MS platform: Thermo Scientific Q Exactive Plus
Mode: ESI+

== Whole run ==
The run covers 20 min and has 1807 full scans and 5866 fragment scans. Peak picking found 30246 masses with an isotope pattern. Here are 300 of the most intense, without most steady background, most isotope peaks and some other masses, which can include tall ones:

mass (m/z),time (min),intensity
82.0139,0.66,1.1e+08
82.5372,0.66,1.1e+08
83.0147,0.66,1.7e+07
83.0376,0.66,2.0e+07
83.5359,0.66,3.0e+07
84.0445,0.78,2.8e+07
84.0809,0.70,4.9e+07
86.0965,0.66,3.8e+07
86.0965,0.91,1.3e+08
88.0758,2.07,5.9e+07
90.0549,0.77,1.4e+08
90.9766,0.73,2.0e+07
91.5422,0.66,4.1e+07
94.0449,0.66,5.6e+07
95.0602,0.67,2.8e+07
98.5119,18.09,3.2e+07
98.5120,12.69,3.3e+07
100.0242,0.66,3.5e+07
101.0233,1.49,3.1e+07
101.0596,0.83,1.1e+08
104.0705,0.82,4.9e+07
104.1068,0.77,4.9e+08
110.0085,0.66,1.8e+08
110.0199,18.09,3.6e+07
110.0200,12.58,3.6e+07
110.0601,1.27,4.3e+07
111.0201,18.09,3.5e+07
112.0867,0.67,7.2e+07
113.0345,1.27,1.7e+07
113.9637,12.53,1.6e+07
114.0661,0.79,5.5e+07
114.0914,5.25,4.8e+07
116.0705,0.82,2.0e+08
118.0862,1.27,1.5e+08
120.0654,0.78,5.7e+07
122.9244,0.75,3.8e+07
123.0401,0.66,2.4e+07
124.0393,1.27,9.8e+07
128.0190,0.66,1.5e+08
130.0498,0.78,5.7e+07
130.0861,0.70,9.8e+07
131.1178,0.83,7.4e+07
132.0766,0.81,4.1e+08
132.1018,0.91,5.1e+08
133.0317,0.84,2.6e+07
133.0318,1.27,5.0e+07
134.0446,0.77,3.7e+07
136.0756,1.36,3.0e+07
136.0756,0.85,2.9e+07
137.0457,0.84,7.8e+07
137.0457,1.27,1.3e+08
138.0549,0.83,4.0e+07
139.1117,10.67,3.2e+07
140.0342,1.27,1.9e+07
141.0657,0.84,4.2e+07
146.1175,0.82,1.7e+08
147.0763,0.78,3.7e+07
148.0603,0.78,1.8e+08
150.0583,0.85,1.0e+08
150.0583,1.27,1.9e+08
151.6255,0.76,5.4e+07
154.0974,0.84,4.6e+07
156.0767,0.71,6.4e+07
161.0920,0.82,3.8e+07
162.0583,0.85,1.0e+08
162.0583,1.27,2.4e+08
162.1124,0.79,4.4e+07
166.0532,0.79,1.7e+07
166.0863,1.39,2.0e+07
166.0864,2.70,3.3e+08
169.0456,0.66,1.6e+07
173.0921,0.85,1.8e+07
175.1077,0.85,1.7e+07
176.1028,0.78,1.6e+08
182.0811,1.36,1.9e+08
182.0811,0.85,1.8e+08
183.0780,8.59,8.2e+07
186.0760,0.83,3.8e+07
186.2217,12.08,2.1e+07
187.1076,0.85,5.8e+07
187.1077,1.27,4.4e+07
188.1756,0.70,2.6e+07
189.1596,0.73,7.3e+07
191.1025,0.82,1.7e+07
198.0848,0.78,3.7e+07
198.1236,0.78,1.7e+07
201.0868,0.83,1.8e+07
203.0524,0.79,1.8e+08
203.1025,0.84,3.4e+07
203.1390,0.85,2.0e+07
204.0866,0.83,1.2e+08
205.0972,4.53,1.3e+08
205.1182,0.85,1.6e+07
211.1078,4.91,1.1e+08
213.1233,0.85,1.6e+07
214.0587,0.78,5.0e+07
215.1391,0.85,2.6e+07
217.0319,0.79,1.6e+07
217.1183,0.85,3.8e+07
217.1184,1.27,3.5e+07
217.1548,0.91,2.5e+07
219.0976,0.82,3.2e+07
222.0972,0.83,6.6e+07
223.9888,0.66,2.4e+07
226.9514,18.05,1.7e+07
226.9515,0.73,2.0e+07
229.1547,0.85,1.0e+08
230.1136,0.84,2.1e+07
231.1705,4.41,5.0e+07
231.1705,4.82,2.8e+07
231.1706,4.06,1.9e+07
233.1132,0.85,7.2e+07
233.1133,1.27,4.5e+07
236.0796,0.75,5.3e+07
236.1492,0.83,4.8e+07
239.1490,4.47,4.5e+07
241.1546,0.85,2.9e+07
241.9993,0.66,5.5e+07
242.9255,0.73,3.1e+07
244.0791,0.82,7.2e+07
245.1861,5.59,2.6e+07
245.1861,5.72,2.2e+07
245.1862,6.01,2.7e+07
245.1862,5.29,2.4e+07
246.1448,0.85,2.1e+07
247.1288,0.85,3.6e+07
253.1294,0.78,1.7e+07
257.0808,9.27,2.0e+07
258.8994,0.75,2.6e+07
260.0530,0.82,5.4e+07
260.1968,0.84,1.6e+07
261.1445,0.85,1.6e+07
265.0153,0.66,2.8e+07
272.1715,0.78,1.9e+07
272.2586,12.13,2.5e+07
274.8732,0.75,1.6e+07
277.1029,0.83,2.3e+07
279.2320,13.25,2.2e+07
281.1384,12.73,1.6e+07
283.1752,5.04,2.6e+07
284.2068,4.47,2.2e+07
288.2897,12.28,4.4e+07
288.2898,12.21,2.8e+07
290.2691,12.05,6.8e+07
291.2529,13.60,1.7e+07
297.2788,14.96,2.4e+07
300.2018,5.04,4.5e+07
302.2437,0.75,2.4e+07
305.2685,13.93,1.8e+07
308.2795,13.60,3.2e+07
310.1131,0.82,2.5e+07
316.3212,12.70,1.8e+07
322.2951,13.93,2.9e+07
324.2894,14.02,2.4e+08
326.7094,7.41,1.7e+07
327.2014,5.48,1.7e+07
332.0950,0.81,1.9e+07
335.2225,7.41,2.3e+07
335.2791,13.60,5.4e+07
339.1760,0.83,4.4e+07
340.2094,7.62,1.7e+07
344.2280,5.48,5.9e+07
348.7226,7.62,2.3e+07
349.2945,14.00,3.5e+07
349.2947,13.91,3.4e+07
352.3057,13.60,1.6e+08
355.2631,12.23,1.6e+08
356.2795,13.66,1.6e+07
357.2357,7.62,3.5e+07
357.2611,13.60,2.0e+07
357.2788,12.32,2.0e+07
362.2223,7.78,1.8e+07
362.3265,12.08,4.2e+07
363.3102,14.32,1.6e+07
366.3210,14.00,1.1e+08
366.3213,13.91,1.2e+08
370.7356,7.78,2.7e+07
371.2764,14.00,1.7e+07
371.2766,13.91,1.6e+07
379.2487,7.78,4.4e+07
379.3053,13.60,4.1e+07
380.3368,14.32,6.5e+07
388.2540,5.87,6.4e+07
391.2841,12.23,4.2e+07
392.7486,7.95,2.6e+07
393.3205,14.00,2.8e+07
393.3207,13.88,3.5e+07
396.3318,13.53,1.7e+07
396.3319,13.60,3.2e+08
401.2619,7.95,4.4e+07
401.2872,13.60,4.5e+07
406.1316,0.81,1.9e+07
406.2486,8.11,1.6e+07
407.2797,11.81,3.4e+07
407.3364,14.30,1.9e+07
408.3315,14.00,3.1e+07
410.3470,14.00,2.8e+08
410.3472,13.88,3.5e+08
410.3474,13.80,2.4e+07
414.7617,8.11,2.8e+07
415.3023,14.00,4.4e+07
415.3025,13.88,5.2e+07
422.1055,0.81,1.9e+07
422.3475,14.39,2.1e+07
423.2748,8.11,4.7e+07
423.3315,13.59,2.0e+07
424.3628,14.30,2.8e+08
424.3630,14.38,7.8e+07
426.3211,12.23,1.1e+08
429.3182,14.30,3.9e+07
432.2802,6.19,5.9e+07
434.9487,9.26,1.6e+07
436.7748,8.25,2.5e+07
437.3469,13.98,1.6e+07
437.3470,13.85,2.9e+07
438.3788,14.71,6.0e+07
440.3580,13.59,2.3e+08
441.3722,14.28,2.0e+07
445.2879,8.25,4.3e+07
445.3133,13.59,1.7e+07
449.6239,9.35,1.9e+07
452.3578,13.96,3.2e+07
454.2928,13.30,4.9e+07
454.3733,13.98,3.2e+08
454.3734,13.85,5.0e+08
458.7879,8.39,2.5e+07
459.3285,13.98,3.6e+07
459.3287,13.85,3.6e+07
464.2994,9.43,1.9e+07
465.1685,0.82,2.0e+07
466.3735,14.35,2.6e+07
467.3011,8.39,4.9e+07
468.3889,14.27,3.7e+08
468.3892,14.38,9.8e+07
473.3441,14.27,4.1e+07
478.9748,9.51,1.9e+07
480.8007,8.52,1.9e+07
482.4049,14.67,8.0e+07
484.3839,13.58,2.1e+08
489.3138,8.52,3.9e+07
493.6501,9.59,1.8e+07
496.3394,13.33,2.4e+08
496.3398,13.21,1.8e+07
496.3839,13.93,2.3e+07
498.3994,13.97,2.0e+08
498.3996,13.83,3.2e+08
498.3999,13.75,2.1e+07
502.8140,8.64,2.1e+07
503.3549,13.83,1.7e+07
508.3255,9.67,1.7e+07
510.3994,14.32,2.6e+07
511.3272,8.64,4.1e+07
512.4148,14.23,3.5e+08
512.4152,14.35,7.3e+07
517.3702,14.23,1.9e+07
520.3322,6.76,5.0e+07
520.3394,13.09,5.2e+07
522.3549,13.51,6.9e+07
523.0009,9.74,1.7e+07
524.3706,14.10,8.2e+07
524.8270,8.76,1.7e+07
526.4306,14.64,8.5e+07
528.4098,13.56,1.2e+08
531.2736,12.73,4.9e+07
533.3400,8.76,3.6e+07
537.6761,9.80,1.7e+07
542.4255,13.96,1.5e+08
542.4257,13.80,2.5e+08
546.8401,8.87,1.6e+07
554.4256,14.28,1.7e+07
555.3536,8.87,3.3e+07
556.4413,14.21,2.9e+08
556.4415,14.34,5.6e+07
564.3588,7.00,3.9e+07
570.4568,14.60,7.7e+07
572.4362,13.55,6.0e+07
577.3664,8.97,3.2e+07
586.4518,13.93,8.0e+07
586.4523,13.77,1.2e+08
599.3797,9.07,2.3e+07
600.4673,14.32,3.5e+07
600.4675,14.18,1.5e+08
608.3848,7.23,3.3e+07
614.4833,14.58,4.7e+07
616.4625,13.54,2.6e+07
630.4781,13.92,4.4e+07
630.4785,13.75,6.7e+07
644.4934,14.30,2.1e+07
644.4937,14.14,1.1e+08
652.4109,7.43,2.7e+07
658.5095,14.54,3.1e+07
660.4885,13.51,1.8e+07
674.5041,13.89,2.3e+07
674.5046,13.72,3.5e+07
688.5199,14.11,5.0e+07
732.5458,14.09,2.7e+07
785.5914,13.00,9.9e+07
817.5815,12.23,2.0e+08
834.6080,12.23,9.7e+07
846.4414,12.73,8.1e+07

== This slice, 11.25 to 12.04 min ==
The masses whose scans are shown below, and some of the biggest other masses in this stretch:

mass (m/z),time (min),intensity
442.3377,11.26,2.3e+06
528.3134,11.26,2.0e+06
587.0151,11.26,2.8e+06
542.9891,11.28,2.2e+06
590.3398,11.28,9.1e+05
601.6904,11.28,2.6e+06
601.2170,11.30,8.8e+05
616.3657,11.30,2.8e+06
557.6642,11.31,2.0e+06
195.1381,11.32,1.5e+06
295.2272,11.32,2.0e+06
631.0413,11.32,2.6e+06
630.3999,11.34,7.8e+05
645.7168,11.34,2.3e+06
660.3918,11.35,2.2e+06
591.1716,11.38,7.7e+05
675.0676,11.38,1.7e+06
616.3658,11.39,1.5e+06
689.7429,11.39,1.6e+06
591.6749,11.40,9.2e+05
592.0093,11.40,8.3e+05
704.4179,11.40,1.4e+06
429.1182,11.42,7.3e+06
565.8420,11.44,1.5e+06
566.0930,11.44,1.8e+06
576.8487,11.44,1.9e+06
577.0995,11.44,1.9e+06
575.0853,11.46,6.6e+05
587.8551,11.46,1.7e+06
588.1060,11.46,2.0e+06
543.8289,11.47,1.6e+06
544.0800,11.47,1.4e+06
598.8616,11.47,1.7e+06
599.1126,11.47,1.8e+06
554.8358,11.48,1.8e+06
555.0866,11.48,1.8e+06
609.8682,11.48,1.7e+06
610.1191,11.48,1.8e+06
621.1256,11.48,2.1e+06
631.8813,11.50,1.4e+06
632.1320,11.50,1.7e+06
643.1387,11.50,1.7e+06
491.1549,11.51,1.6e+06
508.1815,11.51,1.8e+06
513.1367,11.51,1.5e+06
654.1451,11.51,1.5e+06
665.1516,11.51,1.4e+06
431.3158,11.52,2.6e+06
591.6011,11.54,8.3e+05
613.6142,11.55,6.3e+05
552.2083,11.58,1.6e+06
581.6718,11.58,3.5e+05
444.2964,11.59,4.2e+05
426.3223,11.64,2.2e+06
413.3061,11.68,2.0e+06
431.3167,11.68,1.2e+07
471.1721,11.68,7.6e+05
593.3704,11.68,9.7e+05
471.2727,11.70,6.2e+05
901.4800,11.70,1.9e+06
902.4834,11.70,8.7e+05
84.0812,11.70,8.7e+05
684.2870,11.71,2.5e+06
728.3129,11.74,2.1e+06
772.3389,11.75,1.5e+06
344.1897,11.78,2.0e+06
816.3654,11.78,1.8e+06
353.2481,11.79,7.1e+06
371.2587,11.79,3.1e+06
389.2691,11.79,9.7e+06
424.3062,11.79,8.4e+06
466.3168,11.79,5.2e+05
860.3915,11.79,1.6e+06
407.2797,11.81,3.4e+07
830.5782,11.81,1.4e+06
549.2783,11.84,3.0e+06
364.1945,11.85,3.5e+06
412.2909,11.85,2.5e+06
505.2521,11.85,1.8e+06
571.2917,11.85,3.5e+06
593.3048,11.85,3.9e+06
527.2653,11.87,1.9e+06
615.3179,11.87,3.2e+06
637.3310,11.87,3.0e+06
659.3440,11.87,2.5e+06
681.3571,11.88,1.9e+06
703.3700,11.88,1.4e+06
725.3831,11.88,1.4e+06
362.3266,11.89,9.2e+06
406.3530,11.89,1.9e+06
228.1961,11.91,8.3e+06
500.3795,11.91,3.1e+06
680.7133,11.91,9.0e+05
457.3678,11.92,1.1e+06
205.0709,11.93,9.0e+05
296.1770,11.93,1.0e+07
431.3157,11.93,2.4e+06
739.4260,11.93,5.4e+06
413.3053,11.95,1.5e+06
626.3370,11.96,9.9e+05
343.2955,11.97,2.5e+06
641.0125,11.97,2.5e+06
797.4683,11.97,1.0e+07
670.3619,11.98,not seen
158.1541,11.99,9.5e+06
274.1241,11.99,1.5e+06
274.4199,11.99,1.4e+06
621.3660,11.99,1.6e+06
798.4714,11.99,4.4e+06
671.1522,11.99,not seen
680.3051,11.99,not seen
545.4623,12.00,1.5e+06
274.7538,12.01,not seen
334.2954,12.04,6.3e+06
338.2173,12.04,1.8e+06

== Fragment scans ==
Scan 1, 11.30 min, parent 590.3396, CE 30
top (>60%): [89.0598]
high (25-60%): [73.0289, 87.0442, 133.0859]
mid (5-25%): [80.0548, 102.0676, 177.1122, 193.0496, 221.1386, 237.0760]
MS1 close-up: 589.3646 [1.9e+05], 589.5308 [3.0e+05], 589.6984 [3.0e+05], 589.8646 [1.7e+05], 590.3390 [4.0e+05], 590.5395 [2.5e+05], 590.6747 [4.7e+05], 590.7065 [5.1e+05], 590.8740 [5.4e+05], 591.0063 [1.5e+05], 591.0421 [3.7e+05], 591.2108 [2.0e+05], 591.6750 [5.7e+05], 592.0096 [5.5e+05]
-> By mass alone: 89.0598 C4H9O2+, 87.0442 C4H7O2+, 73.0289 C3H5O2+. Often a marker: 89.0598 (polyethylene glycol unit); isomers are possible. The spectrum may be mixed.

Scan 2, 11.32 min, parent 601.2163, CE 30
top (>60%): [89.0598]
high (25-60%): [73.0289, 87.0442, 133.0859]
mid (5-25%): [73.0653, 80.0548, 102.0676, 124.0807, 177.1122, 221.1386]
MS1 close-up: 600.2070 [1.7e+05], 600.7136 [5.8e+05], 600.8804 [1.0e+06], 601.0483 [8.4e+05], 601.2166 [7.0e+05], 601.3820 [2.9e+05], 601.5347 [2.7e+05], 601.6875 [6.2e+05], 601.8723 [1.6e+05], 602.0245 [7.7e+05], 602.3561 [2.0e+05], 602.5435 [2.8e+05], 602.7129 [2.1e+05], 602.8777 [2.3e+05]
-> By mass alone: 89.0598 C4H9O2+, 87.0442 C4H7O2+, 73.0653 C4H9O+, 73.0289 C3H5O2+. Often a marker: 89.0598 (polyethylene glycol unit); isomers are possible. The spectrum may be mixed.

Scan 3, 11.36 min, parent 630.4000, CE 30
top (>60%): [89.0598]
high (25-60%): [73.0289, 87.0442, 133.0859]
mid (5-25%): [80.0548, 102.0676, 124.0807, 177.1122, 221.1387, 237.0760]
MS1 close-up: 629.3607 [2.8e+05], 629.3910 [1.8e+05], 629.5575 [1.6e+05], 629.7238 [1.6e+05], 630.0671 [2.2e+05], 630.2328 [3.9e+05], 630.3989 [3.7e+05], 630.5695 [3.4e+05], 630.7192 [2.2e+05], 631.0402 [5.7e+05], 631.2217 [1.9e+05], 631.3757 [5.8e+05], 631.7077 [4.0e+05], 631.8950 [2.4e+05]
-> Candidate ion formulas, none certain: C36H56NO8+, score 0.58. Under C36H56NO8+: peaks explained: 237.0760 C12H13O5+, 87.0442 C4H7O2+, 73.0289 C3H5O2+. The spectrum may be mixed.

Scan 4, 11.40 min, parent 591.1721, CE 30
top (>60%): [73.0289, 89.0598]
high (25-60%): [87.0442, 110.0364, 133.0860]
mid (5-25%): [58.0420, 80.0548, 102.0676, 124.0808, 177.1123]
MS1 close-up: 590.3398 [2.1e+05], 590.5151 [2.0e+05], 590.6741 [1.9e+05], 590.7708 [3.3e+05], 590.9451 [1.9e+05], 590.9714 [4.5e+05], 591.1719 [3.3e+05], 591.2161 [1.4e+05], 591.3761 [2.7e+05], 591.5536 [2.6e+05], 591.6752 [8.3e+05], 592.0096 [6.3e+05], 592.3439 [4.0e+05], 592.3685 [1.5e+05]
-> Candidate ion formulas, none certain: C28H31O14+, score 0.69. If right, neutral C28H30O14, [M+H]+. Under C28H31O14+: peaks explained: 177.1123 C8H17O4+, 89.0598 C4H9O2+, 87.0442 C4H7O2+, 73.0289 C3H5O2+. The spectrum may be mixed.

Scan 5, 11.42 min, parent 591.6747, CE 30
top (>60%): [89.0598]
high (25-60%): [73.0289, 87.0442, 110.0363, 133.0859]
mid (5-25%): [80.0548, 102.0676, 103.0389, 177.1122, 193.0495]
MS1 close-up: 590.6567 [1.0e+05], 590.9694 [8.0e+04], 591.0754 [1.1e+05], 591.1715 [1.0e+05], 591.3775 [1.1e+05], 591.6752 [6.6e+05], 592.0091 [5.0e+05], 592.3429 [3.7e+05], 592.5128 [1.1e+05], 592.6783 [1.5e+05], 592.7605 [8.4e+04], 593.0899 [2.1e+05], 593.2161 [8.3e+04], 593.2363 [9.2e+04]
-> By mass alone: 103.0389 C4H7O3+, 89.0598 C4H9O2+, 87.0442 C4H7O2+, 73.0289 C3H5O2+. Often a marker: 89.0598 (polyethylene glycol unit); isomers are possible. The spectrum may be mixed.

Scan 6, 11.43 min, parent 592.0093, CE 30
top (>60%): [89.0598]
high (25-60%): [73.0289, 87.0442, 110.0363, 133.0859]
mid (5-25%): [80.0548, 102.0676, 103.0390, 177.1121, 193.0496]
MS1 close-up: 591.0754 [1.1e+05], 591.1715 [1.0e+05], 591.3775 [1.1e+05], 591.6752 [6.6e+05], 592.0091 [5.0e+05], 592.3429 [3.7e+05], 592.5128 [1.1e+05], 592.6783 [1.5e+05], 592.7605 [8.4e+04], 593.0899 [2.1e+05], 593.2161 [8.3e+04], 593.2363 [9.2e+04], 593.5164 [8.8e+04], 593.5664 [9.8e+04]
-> By mass alone: 103.0390 C4H7O3+, 89.0598 C4H9O2+, 87.0442 C4H7O2+, 73.0289 C3H5O2+. Often a marker: 89.0598 (polyethylene glycol unit); isomers are possible. The spectrum may be mixed.

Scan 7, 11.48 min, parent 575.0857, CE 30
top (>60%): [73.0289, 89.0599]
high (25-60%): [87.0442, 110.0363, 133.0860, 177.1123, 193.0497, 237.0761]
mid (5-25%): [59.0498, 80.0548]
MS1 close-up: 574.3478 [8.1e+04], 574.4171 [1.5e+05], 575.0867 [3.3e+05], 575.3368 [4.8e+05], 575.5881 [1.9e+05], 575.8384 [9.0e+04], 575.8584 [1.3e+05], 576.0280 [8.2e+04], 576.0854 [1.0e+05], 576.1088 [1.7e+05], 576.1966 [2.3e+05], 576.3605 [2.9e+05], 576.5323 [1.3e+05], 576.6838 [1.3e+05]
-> By mass alone: 89.0599 C4H9O2+, 87.0442 C4H7O2+, 73.0289 C3H5O2+. Often a marker: 89.0599 (polyethylene glycol unit); isomers are possible. Candidate ion formulas, none certain: C15H28O21P+, score 0.33; C20H24NaO18+, score 0.30; C26H23O13S+, score 0.09. The spectrum may be mixed.

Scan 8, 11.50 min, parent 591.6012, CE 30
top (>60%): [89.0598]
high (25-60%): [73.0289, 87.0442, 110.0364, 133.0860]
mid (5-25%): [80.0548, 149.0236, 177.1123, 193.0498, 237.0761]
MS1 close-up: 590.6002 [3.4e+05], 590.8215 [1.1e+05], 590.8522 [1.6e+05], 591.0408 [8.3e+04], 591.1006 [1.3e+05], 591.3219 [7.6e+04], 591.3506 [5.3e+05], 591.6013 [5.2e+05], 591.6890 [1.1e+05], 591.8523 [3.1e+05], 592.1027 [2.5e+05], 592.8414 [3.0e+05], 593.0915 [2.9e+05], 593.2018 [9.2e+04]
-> By mass alone: 89.0598 C4H9O2+, 87.0442 C4H7O2+, 73.0289 C3H5O2+. Often a marker: 89.0598 (polyethylene glycol unit); isomers are possible. The spectrum may be mixed.

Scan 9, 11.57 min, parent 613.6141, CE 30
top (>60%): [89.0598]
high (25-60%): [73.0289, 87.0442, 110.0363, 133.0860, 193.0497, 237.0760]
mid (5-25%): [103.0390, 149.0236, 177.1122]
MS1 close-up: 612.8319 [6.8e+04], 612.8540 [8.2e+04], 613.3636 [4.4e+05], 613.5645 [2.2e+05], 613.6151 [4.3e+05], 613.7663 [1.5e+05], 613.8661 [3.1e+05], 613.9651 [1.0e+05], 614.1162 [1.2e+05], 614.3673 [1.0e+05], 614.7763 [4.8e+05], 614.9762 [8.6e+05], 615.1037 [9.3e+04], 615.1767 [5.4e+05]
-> By mass alone: 103.0390 C4H7O3+, 89.0598 C4H9O2+, 87.0442 C4H7O2+, 73.0289 C3H5O2+. Often a marker: 89.0598 (polyethylene glycol unit); isomers are possible. The spectrum may be mixed.

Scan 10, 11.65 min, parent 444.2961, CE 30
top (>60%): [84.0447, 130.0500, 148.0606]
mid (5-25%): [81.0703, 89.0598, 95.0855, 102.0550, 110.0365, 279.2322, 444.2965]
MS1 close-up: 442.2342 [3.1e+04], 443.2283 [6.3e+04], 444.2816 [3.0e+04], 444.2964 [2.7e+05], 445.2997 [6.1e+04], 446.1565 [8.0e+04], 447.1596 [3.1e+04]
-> Tentatively 2-(17-carboxyheptadecanoylamino)pentanedioic acid, O=C(O)CCCCCCCCCCCCCCCCC(=O)NC(CCC(=O)O)C(=O)O or a related isomer (C23H41NO7, [M+H]+). Estimated probability 0.52. Likely class: Carboxylic acids and derivatives.
Chance of each structure for C23H41NO7 [M+H]+: 2-(17-carboxyheptadecanoylamino)pentanedioic acid, O=C(O)CCCCCCCCCCCCCCCCC(=O)NC(CCC(=O)O)C(=O)O: 0.17; O=C(O)CCC(NC(=O)CCCCCCCC1OC1CCCCCCCCO)C(=O)O (in silico): 0.05; CCCCCCC(O)CC1OC1CCCCCCCC(=O)NC(CCC(=O)O)C(=O)O (in silico): 0.04; none of these: 0.74
Peak formulas, by exact mass: 444.2965: C23H42NO7+ precursor; 279.2322: C18H31O2+; 148.0606: C5H10NO4+; 130.0500: C5H8NO3+; 110.0365: C6H6O2+•; 102.0550: C4H8NO2+; 95.0855: C7H11+; 89.0598: C4H9O2+; 84.0447: C4H6NO+; 81.0703: C6H9+

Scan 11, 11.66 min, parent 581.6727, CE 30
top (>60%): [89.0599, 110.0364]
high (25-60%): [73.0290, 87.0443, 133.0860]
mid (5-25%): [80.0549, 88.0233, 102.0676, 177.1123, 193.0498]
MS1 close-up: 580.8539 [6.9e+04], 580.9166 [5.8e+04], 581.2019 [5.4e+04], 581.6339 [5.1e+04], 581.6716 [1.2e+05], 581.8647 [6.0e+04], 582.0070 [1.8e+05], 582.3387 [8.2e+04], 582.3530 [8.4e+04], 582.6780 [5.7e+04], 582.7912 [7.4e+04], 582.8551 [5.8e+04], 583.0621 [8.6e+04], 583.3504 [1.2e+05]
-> By mass alone: 89.0599 C4H9O2+, 87.0443 C4H7O2+, 73.0290 C3H5O2+. Often a marker: 89.0599 (polyethylene glycol unit); isomers are possible. The spectrum may be mixed.

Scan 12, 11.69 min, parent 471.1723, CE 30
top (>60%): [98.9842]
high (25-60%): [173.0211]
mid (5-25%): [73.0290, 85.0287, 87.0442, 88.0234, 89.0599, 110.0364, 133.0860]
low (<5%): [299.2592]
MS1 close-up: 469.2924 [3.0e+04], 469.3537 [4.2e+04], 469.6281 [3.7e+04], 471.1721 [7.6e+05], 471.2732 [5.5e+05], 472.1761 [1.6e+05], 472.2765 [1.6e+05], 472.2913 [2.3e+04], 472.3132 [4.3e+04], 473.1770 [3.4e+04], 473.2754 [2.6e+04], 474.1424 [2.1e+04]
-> By mass alone: 89.0599 C4H9O2+, 87.0442 C4H7O2+, 85.0287 C4H5O2+, 73.0290 C3H5O2+.

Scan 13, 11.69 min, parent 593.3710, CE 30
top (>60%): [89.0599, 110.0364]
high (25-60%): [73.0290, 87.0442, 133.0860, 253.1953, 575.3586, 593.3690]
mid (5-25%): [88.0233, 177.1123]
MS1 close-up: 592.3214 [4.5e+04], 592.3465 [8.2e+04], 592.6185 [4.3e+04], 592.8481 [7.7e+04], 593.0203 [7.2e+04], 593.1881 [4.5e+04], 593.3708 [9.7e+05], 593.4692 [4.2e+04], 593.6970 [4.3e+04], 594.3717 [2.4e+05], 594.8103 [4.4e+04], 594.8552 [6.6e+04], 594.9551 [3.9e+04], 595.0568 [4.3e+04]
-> By mass alone: 89.0599 C4H9O2+, 87.0442 C4H7O2+, 73.0290 C3H5O2+. Often a marker: 89.0599 (polyethylene glycol unit); isomers are possible.

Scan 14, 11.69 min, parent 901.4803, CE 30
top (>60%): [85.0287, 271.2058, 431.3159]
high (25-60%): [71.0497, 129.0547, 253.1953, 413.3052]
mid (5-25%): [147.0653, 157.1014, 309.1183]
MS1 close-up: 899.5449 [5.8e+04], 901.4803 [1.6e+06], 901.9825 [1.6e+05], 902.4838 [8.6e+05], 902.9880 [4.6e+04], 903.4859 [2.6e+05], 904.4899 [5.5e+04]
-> Tentatively CC1OC(OC2C(OC3CCC4(C)C(=CCC5C4CCC4(C)C5CC5OC6(CCC(CO)CO6)C(C)C54)C3)OC(CO)C(OC3OC(CO)C(O)C(O)C3O)C2O)C(O)C(O)C1O or a related isomer (C45H72O18, [M+H]+). Estimated probability 0.52. Likely class: Steroids and steroid derivatives.
Peak formulas, by exact mass: 431.3159: C27H43O4+; 413.3052: C27H41O3+; 309.1183: C12H21O9+; 271.2058: C19H27O+; 253.1953: C19H25+; 157.1014: C12H13+; 147.0653: C6H11O4+; 129.0547: C6H9O3+; 85.0287: C4H5O2+; 71.0497: C4H7O+

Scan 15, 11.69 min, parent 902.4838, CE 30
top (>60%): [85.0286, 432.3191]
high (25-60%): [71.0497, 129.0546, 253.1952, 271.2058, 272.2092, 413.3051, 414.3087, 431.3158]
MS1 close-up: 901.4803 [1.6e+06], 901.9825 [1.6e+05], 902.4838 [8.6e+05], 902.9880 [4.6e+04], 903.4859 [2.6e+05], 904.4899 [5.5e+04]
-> Tentatively CC1OC(OC2C(OC3CCC4(C)C(=CCC5C4CCC4(C)C5CC5OC6(CCC(CO)CO6)C(C)C54)C3)OC(CO)C(OC3OC(CO)C(O)C(O)C3O)C2O)C(O)C(O)C1O or a related isomer (C45H72O18, [M+H]+). Estimated probability 0.52. Likely class: Steroids and steroid derivatives. The selected precursor is its M+1 isotope peak.

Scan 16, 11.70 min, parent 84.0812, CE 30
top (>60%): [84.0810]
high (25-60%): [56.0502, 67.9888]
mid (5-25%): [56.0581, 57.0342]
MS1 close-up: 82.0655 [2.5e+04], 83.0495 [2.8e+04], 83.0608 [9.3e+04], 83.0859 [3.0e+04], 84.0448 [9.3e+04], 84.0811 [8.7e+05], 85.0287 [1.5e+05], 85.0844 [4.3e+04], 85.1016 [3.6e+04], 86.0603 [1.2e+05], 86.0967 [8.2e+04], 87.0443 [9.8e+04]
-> Ion formula probably C5H10N+.

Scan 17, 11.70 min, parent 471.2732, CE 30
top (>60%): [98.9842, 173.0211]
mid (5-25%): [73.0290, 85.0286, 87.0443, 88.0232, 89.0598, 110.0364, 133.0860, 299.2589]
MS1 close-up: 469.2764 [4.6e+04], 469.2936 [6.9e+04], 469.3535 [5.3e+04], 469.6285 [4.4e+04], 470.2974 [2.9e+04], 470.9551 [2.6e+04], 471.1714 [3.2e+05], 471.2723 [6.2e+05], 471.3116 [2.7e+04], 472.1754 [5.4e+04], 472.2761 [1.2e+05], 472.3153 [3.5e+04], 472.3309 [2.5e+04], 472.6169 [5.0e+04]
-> By mass alone: 89.0598 C4H9O2+, 87.0443 C4H7O2+, 85.0286 C4H5O2+, 73.0290 C3H5O2+. Often a marker: 89.0598 (polyethylene glycol unit); isomers are possible. Candidate ion formulas, none certain: C21H44O9P+, score 0.26.

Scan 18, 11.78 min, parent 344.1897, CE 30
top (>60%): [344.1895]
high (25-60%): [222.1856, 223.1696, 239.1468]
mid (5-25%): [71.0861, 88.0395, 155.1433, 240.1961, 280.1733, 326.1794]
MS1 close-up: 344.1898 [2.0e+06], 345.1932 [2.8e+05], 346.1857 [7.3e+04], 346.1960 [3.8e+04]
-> Likely formula C17H29NO4S ([M+H]+, ion C17H30NO4S+). Estimated probability 0.78. Likely class: Carboxylic acids and derivatives.
Peak formulas, by exact mass: 344.1895: C17H30NO4S+ precursor; 326.1794: C17H28NO3S+; 280.1733: C16H26NOS+; 240.1961: C14H26NO2+; 239.1468: C14H23OS+; 223.1696: C14H23O2+; 222.1856: C14H24NO+; 155.1433: C10H19O+; 88.0395: C3H6NO2+; 71.0861: C5H11+

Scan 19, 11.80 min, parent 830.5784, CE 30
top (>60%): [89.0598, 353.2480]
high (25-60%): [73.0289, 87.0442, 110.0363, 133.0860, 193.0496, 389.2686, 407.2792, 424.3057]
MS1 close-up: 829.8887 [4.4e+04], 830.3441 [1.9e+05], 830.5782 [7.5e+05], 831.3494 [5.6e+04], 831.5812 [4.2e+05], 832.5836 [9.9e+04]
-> Ion formula C48H80NO10+; adduct and structure open. This ion alone may not settle the call. Estimated probability 0.93.
Peak formulas, by exact mass: 424.3057: C24H42NO5+; 407.2792: C24H39O5+; 389.2686: C24H37O4+; 353.2480: C24H33O2+; 193.0496: C10H9O4+; 110.0363: C6H6O2+•; 87.0442: C4H7O2+; 73.0289: C3H5O2+

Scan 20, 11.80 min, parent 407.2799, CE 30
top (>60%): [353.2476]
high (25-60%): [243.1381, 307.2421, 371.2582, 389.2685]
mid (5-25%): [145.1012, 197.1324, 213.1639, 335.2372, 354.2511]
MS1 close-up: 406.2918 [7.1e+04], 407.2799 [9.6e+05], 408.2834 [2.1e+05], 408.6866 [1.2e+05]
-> Level 2: 3-alpha-7-beta-12-keto | C24H38O5 | [M+H]+ | C1CC2(C)C(CC1O)CC(O)C1C2CC(=O)C2(C)C(C(C)CCC(=O)O)CCC12. Class: Lipids and lipid-like molecules / Steroids and steroid derivatives.
Peak formulas, by exact mass: 389.2685: C24H37O4+; 371.2582: C24H35O3+; 353.2476: C24H33O2+; 335.2372: C24H31O+; 307.2421: C23H31+; 213.1639: C16H21+; 197.1324: C15H17+; 145.1012: C11H13+

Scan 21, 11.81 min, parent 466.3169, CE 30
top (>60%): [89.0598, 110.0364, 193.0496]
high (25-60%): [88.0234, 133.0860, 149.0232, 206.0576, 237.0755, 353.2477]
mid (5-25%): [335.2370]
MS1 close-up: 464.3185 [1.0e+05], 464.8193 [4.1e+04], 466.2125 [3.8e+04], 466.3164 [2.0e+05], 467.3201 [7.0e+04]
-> Likely formula C26H40O6 ([M+NH4]+, ion C26H44NO6+). Estimated probability 0.79. Likely class: Steroids and steroid derivatives.
Chance of each structure for C26H40O6 [M+NH4]+: CC(=O)OC1CC2CC(O)CCC2(C)C2CC(=O)C3(C)C(C(C)CCC(=O)O)CCC3C12: 0.08; CC(=O)OC1CC2C(C(=O)CC3CC(O)CCC32C)C2CCC(C(C)CCC(=O)O)C12C (in silico): 0.03; none of these: 0.89
Peak formulas, by exact mass: 353.2477: C24H33O2+; 335.2370: C24H31O+; 237.0755: C12H13O5+; 206.0576: C11H10O4+•; 193.0496: C10H9O4+; 149.0232: C8H5O3+; 110.0364: C6H6O2+•

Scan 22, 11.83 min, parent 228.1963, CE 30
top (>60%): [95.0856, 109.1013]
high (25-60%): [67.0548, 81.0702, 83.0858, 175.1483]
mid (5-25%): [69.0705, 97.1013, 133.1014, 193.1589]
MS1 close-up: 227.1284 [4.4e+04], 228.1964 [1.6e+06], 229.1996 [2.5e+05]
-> Ion formula C13H26NO2+; adduct and structure open. Estimated probability 1.00. Likely class: Fatty Acyls.
Peak formulas, by exact mass: 193.1589: C13H21O+; 175.1483: C13H19+; 109.1013: C8H13+; 97.1013: C7H13+; 95.0856: C7H11+; 83.0858: C6H11+; 81.0702: C6H9+; 69.0705: C5H9+; 67.0548: C5H7+

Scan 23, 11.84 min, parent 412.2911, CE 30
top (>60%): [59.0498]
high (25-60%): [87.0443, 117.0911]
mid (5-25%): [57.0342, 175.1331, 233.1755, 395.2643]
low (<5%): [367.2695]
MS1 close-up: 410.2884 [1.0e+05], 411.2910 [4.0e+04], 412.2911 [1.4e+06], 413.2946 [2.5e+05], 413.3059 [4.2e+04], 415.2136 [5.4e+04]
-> Ion formula probably C19H42NO8+. Estimated probability 0.66.
Chance of each structure for C19H38O8 [M+NH4]+: CC(COC(C)COC(C)COC(C)COC(C)COC(C)CO)OC=O (in silico): 0.10; CC(O)COC(C)COC(C)COC(C)COC(C)COC(C)COC=O (in silico): 0.06; none of these: 0.84
Peak formulas, by exact mass: 395.2643: C19H39O8+; 367.2695: C18H39O7+; 233.1755: C12H25O4+; 175.1331: C9H19O3+; 117.0911: C6H13O2+; 87.0443: C4H7O2+; 59.0498: C3H7O+; 57.0342: C3H5O+

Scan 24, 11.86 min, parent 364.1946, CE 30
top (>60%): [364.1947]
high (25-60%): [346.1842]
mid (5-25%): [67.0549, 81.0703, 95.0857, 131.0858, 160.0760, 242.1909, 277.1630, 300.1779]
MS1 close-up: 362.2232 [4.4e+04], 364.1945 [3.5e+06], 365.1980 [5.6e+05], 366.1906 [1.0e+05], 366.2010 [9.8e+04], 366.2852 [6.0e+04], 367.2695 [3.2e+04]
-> Ion formula probably C20H30NO3S+. Estimated probability 0.87.
Peak formulas, by exact mass: 364.1947: C20H30NO3S+ precursor; 346.1842: C20H28NO2S+; 300.1779: C19H26NS+; 277.1630: C17H25OS+; 242.1909: C17H24N+; 160.0760: C10H10NO+; 131.0858: C10H11+; 95.0857: C7H11+; 81.0703: C6H9+; 67.0549: C5H7+

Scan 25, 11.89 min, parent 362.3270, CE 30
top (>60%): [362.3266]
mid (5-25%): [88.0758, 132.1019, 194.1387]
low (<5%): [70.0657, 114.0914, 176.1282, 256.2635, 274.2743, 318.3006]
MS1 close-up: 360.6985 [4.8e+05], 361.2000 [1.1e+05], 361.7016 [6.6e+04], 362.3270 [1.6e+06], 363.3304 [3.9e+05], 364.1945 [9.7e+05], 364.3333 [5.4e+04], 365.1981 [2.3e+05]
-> Ion formula C20H44NO4+; adduct and structure open. Estimated probability 1.00. Likely class: Organooxygen compounds.
Peak formulas, by exact mass: 362.3266: C20H44NO4+ precursor; 318.3006: C18H40NO3+; 274.2743: C16H36NO2+; 256.2635: C16H34NO+; 194.1387: C8H20NO4+; 176.1282: C8H18NO3+; 132.1019: C6H14NO2+; 114.0914: C6H12NO+; 88.0758: C4H10NO+; 70.0657: C4H8N+

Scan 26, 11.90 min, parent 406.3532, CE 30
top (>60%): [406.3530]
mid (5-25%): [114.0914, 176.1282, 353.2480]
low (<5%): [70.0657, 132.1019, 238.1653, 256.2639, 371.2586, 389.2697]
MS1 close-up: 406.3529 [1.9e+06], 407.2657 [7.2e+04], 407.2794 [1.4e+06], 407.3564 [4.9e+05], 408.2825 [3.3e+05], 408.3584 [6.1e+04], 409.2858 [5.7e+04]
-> Likely formula C22H48NO5 ([M]+, ion C22H48NO5+). This scan alone may not settle the call. Estimated probability 0.83.
Chance of each structure: CCCCCCCCCCCC[N+](CCO)(CCOCCO)CCOCCO as [M]+ (in silico): 0.15; CCCCCCCCCCCCN(CCO)CCOCCOCCOCCO as [M+H]+: 0.05; none of these: 0.80
Peak formulas, by exact mass: 406.3530: C22H48NO5+ precursor; 256.2639: C16H34NO+; 238.1653: C10H24NO5+; 176.1282: C8H18NO3+; 132.1019: C6H14NO2+; 114.0914: C6H12NO+; 70.0657: C4H8N+

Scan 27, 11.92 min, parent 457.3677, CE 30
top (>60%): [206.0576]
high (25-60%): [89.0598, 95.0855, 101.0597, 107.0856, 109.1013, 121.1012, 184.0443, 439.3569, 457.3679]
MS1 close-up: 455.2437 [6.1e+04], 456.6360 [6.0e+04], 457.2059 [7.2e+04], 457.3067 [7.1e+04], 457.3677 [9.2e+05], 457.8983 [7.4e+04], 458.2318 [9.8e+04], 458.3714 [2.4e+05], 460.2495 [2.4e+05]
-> Likely formula C30H48O3 ([M+H]+, ion C30H49O3+). Estimated probability 0.90.
Peak formulas, by exact mass: 457.3679: C30H49O3+ precursor; 439.3569: C30H47O2+; 121.1012: C9H13+; 109.1013: C8H13+; 107.0856: C8H11+; 101.0597: C5H9O2+; 95.0855: C7H11+

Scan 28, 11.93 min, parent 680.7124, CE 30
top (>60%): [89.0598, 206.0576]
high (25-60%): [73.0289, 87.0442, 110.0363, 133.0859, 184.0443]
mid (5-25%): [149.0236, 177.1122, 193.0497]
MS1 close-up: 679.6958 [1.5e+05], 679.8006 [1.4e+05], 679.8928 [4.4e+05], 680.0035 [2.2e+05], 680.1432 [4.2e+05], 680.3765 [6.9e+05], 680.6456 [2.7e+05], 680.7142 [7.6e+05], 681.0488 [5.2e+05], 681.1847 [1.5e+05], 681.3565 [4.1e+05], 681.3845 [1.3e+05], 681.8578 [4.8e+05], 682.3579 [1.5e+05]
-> By mass alone: 89.0598 C4H9O2+, 87.0442 C4H7O2+, 73.0289 C3H5O2+. Often a marker: 89.0598 (polyethylene glycol unit); isomers are possible. The spectrum may be mixed.

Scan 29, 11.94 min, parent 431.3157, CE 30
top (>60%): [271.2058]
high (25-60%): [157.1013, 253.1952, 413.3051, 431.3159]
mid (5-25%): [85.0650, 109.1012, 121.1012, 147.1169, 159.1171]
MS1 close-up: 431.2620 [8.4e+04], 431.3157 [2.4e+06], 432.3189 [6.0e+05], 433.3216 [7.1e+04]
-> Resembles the [M+H]+ spectrum of diosgenin (CC1CCC2(OC1)OC1CC3C4CC=C5CC(O)CCC5(C)C4CCC3(C)C1C2C, m/z 415.3207); the precursor differs by +O. That gives C27H42O4 ([M+H]+). Probably an extra oxygen (hydroxylated or oxidized form); the site is not known. Treat the relationship as a lead only.
Peak formulas, by exact mass: 431.3159: C27H43O4+ precursor; 271.2058: C19H27O+; 253.1952: C19H25+; 159.1171: C12H15+; 157.1013: C12H13+; 147.1169: C11H15+; 121.1012: C9H13+; 109.1012: C8H13+

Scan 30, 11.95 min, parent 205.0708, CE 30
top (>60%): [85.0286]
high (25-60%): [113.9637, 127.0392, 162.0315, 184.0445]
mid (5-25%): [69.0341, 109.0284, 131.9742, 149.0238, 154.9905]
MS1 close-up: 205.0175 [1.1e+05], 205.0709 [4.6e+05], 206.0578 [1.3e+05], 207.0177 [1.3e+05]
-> Ion formula C8H13O6+; adduct and structure open. Estimated probability 0.95.
Peak formulas, by exact mass: 127.0392: C6H7O3+; 109.0284: C6H5O2+; 85.0286: C4H5O2+; 69.0341: C4H5O+

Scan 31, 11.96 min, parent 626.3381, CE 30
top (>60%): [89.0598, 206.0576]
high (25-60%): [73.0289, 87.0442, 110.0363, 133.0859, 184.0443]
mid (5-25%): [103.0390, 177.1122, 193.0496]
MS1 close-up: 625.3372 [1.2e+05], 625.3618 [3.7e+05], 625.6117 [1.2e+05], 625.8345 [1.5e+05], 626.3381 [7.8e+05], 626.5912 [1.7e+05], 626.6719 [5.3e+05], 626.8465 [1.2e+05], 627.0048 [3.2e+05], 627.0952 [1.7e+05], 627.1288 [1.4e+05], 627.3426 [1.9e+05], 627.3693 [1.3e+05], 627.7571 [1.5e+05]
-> Ion formula C28H52NO14+; adduct and structure open. Estimated probability 0.91.
Peak formulas, by exact mass: 206.0576: C11H10O4+•; 193.0496: C10H9O4+; 184.0443: C4H10NO7+; 177.1122: C8H17O4+; 110.0363: C6H6O2+•; 103.0390: C4H7O3+; 89.0598: C4H9O2+; 87.0442: C4H7O2+; 73.0289: C3H5O2+

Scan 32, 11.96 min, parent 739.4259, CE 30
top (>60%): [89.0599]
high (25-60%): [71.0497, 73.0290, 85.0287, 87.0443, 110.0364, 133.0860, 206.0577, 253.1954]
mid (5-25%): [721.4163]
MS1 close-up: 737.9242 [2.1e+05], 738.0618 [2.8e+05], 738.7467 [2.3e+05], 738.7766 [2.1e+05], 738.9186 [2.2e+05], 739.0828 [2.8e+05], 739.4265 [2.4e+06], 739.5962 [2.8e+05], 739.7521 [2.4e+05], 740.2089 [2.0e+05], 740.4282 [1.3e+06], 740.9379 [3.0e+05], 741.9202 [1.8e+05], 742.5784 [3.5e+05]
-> Tentatively CC1OC(OC2C(OC3CCC4(C)C(=CCC5C4CCC4(C)C5CC5OC6(CCC(CO)CO6)C(C)C54)C3)OC(CO)C(O)C2O)C(O)C(O)C1O or a related isomer (C39H62O13, [M+H]+). Estimated probability 0.50. Likely class: Steroids and steroid derivatives.
Peak formulas, by exact mass: 721.4163: C39H61O12+; 253.1954: C19H25+; 206.0577: C11H10O4+•; 110.0364: C6H6O2+•; 89.0599: C4H9O2+; 87.0443: C4H7O2+; 85.0287: C4H5O2+; 73.0290: C3H5O2+; 71.0497: C4H7O+

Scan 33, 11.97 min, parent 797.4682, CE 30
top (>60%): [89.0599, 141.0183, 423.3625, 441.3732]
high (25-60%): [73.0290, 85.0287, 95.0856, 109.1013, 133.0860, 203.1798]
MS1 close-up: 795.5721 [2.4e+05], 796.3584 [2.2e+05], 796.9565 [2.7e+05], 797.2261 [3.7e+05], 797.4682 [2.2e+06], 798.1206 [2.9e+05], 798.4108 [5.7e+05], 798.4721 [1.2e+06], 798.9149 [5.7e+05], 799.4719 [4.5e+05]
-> Tentatively Soyasaponin III, CC1(C)CC(O)C2(C)CCC3(C)C(=CCC4C5(C)CCC(OC6OC(C(=O)O)C(O)C(O)C6OC6OC(CO)C(O)C(O)C6O)C(C)(CO)C5CCC43C)C2C1 or a related isomer (C42H68O14, [M+H]+). Estimated probability 0.51.
Chance of each structure for C42H68O14 [M+H]+: Soyasaponin III, CC1(C)CC(O)C2(C)CCC3(C)C(=CCC4C5(C)CCC(OC6OC(C(=O)O)C(O)C(O)C6OC6OC(CO)C(O)C(O)C6O)C(C)(CO)C5CCC43C)C2C1: 0.30; CC1(C)CC2C3=CCC4C5(C)CCC(OC6OC(C(=O)O)C(O)C(O)C6OC6OC(CO)C(O)C(O)C6O)C(C)(CO)C5CCC4(C)C3(C)CCC2(C)CC1O: 0.10; CC1(C)CCC2(CO)C(O)CC3(C)C(=CCC4C5(C)CCC(OC6OC(C(=O)O)C(O)C(OC7OC(CO)C(O)C(O)C7O)C6O)C(C)(C)C5CCC43C)C2C1: 0.05; none of these: 0.55
Peak formulas, by exact mass: 441.3732: C30H49O2+; 423.3625: C30H47O+; 203.1798: C15H23+; 141.0183: C6H5O4+; 109.1013: C8H13+; 95.0856: C7H11+; 89.0599: C4H9O2+; 85.0287: C4H5O2+; 73.0290: C3H5O2+

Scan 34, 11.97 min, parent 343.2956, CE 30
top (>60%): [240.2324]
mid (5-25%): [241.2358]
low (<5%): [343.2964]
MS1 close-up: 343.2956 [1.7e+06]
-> C19H39N2O3, seen as [M]+. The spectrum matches Lauramidopropyl betaine, CCCCCCCCCCCC(=O)NCCC[N+](C)(C)CC(=O)O (MSI level 2). Branching and double-bond position are not determined by this spectrum. Class: Organic acids and derivatives > Carboxylic acids and derivatives.
Peak formulas, by exact mass: 343.2964: C19H39N2O3+ precursor; 240.2324: C15H30NO+

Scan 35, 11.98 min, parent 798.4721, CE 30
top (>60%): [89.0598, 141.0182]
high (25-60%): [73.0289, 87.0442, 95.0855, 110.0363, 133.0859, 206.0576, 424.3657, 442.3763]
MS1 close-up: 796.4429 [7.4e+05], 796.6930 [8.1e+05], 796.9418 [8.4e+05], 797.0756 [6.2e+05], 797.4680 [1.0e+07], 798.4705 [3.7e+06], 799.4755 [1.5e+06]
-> Tentatively Soyasaponin III, CC1(C)CC(O)C2(C)CCC3(C)C(=CCC4C5(C)CCC(OC6OC(C(=O)O)C(O)C(O)C6OC6OC(CO)C(O)C(O)C6O)C(C)(CO)C5CCC43C)C2C1 or a related isomer (C42H68O14, [M+H]+). The selected precursor is its M+1 isotope peak. Estimated probability 0.50.

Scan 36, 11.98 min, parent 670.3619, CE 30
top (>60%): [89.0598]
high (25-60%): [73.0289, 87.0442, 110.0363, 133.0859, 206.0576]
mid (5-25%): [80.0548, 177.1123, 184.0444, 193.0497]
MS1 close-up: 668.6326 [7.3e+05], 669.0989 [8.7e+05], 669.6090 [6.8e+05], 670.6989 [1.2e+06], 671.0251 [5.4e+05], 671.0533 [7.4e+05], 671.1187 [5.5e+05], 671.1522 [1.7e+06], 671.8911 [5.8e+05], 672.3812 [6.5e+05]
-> By mass alone: 89.0598 C4H9O2+, 87.0442 C4H7O2+, 73.0289 C3H5O2+. Often a marker: 89.0598 (polyethylene glycol unit); isomers are possible. Candidate ion formulas, none certain: C34H56NO10S+, score 0.18.

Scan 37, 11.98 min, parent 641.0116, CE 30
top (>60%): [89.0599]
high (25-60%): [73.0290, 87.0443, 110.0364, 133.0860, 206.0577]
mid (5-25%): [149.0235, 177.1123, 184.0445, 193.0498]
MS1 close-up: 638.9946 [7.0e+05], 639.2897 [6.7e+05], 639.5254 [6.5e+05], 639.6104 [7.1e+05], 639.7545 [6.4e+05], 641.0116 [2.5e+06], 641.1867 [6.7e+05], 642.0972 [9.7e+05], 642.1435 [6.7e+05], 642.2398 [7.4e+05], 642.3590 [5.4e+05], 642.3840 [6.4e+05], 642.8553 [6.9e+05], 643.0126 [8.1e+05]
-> Candidate ion formulas, none certain: C20H17O24+, score 0.71. Under C20H17O24+: assigned product ions: 193.0498 C10H9O4+, 149.0235 C8H5O3+, 89.0599 C4H9O2+, 87.0443 C4H7O2+, 73.0290 C3H5O2+.

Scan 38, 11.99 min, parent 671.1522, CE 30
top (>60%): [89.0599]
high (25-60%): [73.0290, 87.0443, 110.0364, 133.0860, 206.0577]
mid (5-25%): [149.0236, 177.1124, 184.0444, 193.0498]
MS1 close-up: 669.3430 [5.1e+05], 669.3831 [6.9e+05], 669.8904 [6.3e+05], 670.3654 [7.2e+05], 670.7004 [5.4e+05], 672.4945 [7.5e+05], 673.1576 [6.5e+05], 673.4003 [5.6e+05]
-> By mass alone: 89.0599 C4H9O2+, 87.0443 C4H7O2+, 73.0290 C3H5O2+. Often a marker: 89.0599 (polyethylene glycol unit); isomers are possible. Candidate ion formulas, none certain: C22H31N4O20+, score 0.11.

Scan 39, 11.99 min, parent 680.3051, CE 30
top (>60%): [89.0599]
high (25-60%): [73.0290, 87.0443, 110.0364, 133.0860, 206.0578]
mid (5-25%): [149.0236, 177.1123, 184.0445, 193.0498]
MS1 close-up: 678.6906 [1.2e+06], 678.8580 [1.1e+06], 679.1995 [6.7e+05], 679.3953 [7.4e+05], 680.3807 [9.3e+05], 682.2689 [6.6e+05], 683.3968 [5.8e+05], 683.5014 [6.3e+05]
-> By mass alone: 89.0599 C4H9O2+, 87.0443 C4H7O2+, 73.0290 C3H5O2+. Often a marker: 89.0599 (polyethylene glycol unit); isomers are possible.

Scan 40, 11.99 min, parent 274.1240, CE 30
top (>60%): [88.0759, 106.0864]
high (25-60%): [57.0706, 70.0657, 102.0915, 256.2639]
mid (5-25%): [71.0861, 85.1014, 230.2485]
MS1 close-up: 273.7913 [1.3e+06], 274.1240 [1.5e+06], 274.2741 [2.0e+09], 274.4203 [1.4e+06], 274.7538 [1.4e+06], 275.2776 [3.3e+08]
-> By mass alone: 106.0864 C4H12NO2+, 102.0915 C5H12NO+, 88.0759 C4H10NO+, 85.1014 C6H13+, 71.0861 C5H11+, 70.0657 C4H8N+. Often a marker: 70.0657 (proline immonium); isomers are possible. The spectrum may be mixed.

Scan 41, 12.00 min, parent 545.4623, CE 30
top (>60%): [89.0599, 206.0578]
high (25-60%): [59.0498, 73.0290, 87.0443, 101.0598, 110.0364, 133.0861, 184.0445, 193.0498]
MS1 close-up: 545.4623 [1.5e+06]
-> By mass alone: 101.0598 C5H9O2+, 89.0599 C4H9O2+, 87.0443 C4H7O2+, 73.0290 C3H5O2+. Often a marker: 89.0599 (polyethylene glycol unit); isomers are possible.

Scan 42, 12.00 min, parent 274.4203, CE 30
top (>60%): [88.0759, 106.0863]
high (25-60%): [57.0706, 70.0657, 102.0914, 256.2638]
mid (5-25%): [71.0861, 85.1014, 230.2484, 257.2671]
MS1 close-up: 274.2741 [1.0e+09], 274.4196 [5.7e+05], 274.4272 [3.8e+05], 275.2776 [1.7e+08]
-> By mass alone: 71.0861 C5H11+, 70.0657 C4H8N+. Often a marker: 70.0657 (proline immonium); isomers are possible. The spectrum may be mixed.

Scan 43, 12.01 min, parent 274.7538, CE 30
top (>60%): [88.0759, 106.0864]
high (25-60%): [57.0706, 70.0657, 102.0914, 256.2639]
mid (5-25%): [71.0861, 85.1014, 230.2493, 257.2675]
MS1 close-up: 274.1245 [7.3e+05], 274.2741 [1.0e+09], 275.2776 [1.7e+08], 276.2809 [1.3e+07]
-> By mass alone: 71.0861 C5H11+, 70.0657 C4H8N+. Often a marker: 70.0657 (proline immonium); isomers are possible.

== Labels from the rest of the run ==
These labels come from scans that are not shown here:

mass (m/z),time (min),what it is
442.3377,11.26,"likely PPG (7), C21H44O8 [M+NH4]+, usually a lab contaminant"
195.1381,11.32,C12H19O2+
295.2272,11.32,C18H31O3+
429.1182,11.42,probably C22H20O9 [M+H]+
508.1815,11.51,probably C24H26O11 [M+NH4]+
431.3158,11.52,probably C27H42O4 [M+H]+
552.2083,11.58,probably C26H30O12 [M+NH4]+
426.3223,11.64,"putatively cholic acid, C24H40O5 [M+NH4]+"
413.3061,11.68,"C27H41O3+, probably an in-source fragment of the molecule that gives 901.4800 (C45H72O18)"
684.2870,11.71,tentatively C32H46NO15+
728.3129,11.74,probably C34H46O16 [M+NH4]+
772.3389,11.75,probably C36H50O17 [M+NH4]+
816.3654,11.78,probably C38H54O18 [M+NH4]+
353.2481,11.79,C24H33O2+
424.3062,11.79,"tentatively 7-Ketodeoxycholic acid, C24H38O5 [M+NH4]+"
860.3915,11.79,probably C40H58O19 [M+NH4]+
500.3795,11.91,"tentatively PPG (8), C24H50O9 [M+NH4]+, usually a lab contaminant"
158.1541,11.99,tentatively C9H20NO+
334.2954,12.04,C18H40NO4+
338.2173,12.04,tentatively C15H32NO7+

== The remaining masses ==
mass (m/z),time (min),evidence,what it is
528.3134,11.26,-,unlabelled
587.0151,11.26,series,"likely an ethoxylated polymer, one of a series 44.026 Da apart in neutral mass"
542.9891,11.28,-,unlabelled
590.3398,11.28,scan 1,unlabelled
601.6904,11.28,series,"likely an ethoxylated polymer, one of a series 44.026 Da apart in neutral mass"
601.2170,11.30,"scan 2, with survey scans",probably an isotope peak of 600.8812
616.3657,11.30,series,"likely an ethoxylated polymer, one of a series 44.026 Da apart in neutral mass"
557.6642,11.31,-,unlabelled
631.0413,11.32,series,"likely an ethoxylated polymer, one of a series 44.026 Da apart in neutral mass"
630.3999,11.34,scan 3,unlabelled
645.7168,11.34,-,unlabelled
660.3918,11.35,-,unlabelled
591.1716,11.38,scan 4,unlabelled
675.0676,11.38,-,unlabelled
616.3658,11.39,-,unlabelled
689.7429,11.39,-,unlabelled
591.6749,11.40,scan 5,unlabelled
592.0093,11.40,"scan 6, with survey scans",probably an isotope peak of 591.6749
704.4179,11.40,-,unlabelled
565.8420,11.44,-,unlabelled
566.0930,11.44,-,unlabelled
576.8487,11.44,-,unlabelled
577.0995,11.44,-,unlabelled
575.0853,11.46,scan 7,unlabelled
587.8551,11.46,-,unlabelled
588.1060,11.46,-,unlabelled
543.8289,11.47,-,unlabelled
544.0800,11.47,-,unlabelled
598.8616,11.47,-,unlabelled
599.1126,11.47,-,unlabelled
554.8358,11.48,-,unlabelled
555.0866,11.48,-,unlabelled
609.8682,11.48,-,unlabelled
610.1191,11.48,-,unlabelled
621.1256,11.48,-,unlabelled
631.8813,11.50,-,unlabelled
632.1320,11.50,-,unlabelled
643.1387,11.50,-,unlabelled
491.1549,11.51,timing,probably [M+H]+ of the molecule that gives 508.1815 (C24H26O11)
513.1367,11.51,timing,probably [M+Na]+ of the molecule that gives 508.1815 (C24H26O11)
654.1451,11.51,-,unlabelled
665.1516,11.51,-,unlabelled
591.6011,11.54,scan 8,unlabelled
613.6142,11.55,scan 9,unlabelled
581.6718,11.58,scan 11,unlabelled
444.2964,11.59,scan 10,"tentatively 2-(17-carboxyheptadecanoylamino)pentanedioic acid or an isomer, C23H41NO7 [M+H]+"
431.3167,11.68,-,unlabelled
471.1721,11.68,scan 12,unlabelled
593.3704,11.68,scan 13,unlabelled
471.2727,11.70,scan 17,unlabelled
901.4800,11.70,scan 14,"tentatively CC1OC(OC2C(OC3CCC4(C)C(=CCC5C4CCC4(C)C5CC5OC6(CCC(CO)CO6)C(C)C54)C3)OC(CO)C(OC3OC(CO)C(O)C(O)C3O)C2O)C(O)C(O)C1O or an isomer, C45H72O18 [M+H]+"
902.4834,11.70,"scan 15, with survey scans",probably an isotope peak of 901.4800
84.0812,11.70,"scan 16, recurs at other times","tentatively C5H10N+ (perhaps background, or a peak's tail)"
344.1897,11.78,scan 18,probably C17H29NO4S [M+H]+
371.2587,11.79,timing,probably [M+H-2H2O]+ of the molecule that gives 424.3062 (tentatively 7-Ketodeoxycholic acid)
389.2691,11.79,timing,probably [M+H-H2O]+ of the molecule that gives 424.3062 (tentatively 7-Ketodeoxycholic acid)
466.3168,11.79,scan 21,probably C26H40O6 [M+NH4]+
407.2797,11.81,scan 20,"putatively 3-alpha-7-beta-12-keto, C24H38O5 [M+H]+"
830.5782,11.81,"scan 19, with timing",probably [2M+NH4]+ of the molecule that gives 407.2797 (putatively 3-alpha-7-beta-12-keto)
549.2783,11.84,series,"likely an ethoxylated polymer, one of a series 44.026 Da apart in neutral mass"
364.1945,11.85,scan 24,tentatively C20H30NO3S+
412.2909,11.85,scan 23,tentatively C19H42NO8+
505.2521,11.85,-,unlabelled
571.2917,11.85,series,"likely an ethoxylated polymer, one of a series 44.026 Da apart in neutral mass"
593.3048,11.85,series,"likely an ethoxylated polymer, one of a series 44.026 Da apart in neutral mass"
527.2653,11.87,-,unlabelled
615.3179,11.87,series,"likely an ethoxylated polymer, one of a series 44.026 Da apart in neutral mass"
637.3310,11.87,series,"likely an ethoxylated polymer, one of a series 44.026 Da apart in neutral mass"
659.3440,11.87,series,"likely an ethoxylated polymer, one of a series 44.026 Da apart in neutral mass"
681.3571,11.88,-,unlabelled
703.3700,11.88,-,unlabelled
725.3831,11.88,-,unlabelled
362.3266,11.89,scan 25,C20H44NO4+
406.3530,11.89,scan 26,probably C22H48NO5 [M]+
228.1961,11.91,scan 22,C13H26NO2+
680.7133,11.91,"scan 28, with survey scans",probably an isotope peak of 680.3794
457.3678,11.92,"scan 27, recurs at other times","probably C30H48O3 [M+H]+ (perhaps background, or a peak's tail)"
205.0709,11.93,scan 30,C8H13O6+
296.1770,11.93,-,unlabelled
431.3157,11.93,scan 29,probably C27H42O4 [M+H]+
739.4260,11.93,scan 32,"tentatively CC1OC(OC2C(OC3CCC4(C)C(=CCC5C4CCC4(C)C5CC5OC6(CCC(CO)CO6)C(C)C54)C3)OC(CO)C(O)C2O)C(O)C(O)C1O or an isomer, C39H62O13 [M+H]+"
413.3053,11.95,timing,probably [M+H-H2O]+ of the molecule that gives 431.3157 (C27H42O4)
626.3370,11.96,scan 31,C28H52NO14+
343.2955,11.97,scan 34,"putatively Lauramidopropyl betaine or an isomer, C19H39N2O3 [M]+, usually a lab contaminant"
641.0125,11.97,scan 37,unlabelled
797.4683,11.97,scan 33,"tentatively Soyasaponin III or an isomer, C42H68O14 [M+H]+"
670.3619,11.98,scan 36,unlabelled
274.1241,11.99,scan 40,unlabelled
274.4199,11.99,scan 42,unlabelled
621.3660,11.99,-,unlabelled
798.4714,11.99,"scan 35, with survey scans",probably an isotope peak of 797.4683
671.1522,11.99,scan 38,unlabelled
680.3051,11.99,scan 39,unlabelled
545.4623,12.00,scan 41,unlabelled
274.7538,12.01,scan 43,unlabelled

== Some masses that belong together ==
- At 11.51 min, 3 masses probably come from one molecule, C24H26O11: 508.1815 [M+NH4]+, 491.1549 [M+H]+ and 513.1367 [M+Na]+.
- At 11.70 min, 2 masses probably come from one molecule, tentatively CC1OC(OC2C(OC3CCC4(C)C(=CCC5C4CCC4(C)C5CC5OC6(CCC(CO)CO6)C(C)C54)C3)OC(CO)C(OC3OC(CO)C(O)C(O)C3O)C2O)C(O)C(O)C1O or an isomer (C45H72O18): 901.4800 [M+H]+ and 413.3061 fragment.
- At 11.79 min, 3 masses probably come from one molecule, tentatively 7-Ketodeoxycholic acid (C24H38O5): 424.3062 [M+NH4]+, 389.2691 [M+H-H2O]+ and 371.2587 [M+H-2H2O]+.
- At 11.81 min, 2 masses probably come from one molecule, putatively 3-alpha-7-beta-12-keto (C24H38O5): 407.2797 [M+H]+ and 830.5782 [2M+NH4]+.
- At 11.93 min, 2 masses probably come from one molecule, C27H42O4: 431.3157 [M+H]+ and 413.3053 [M+H-H2O]+.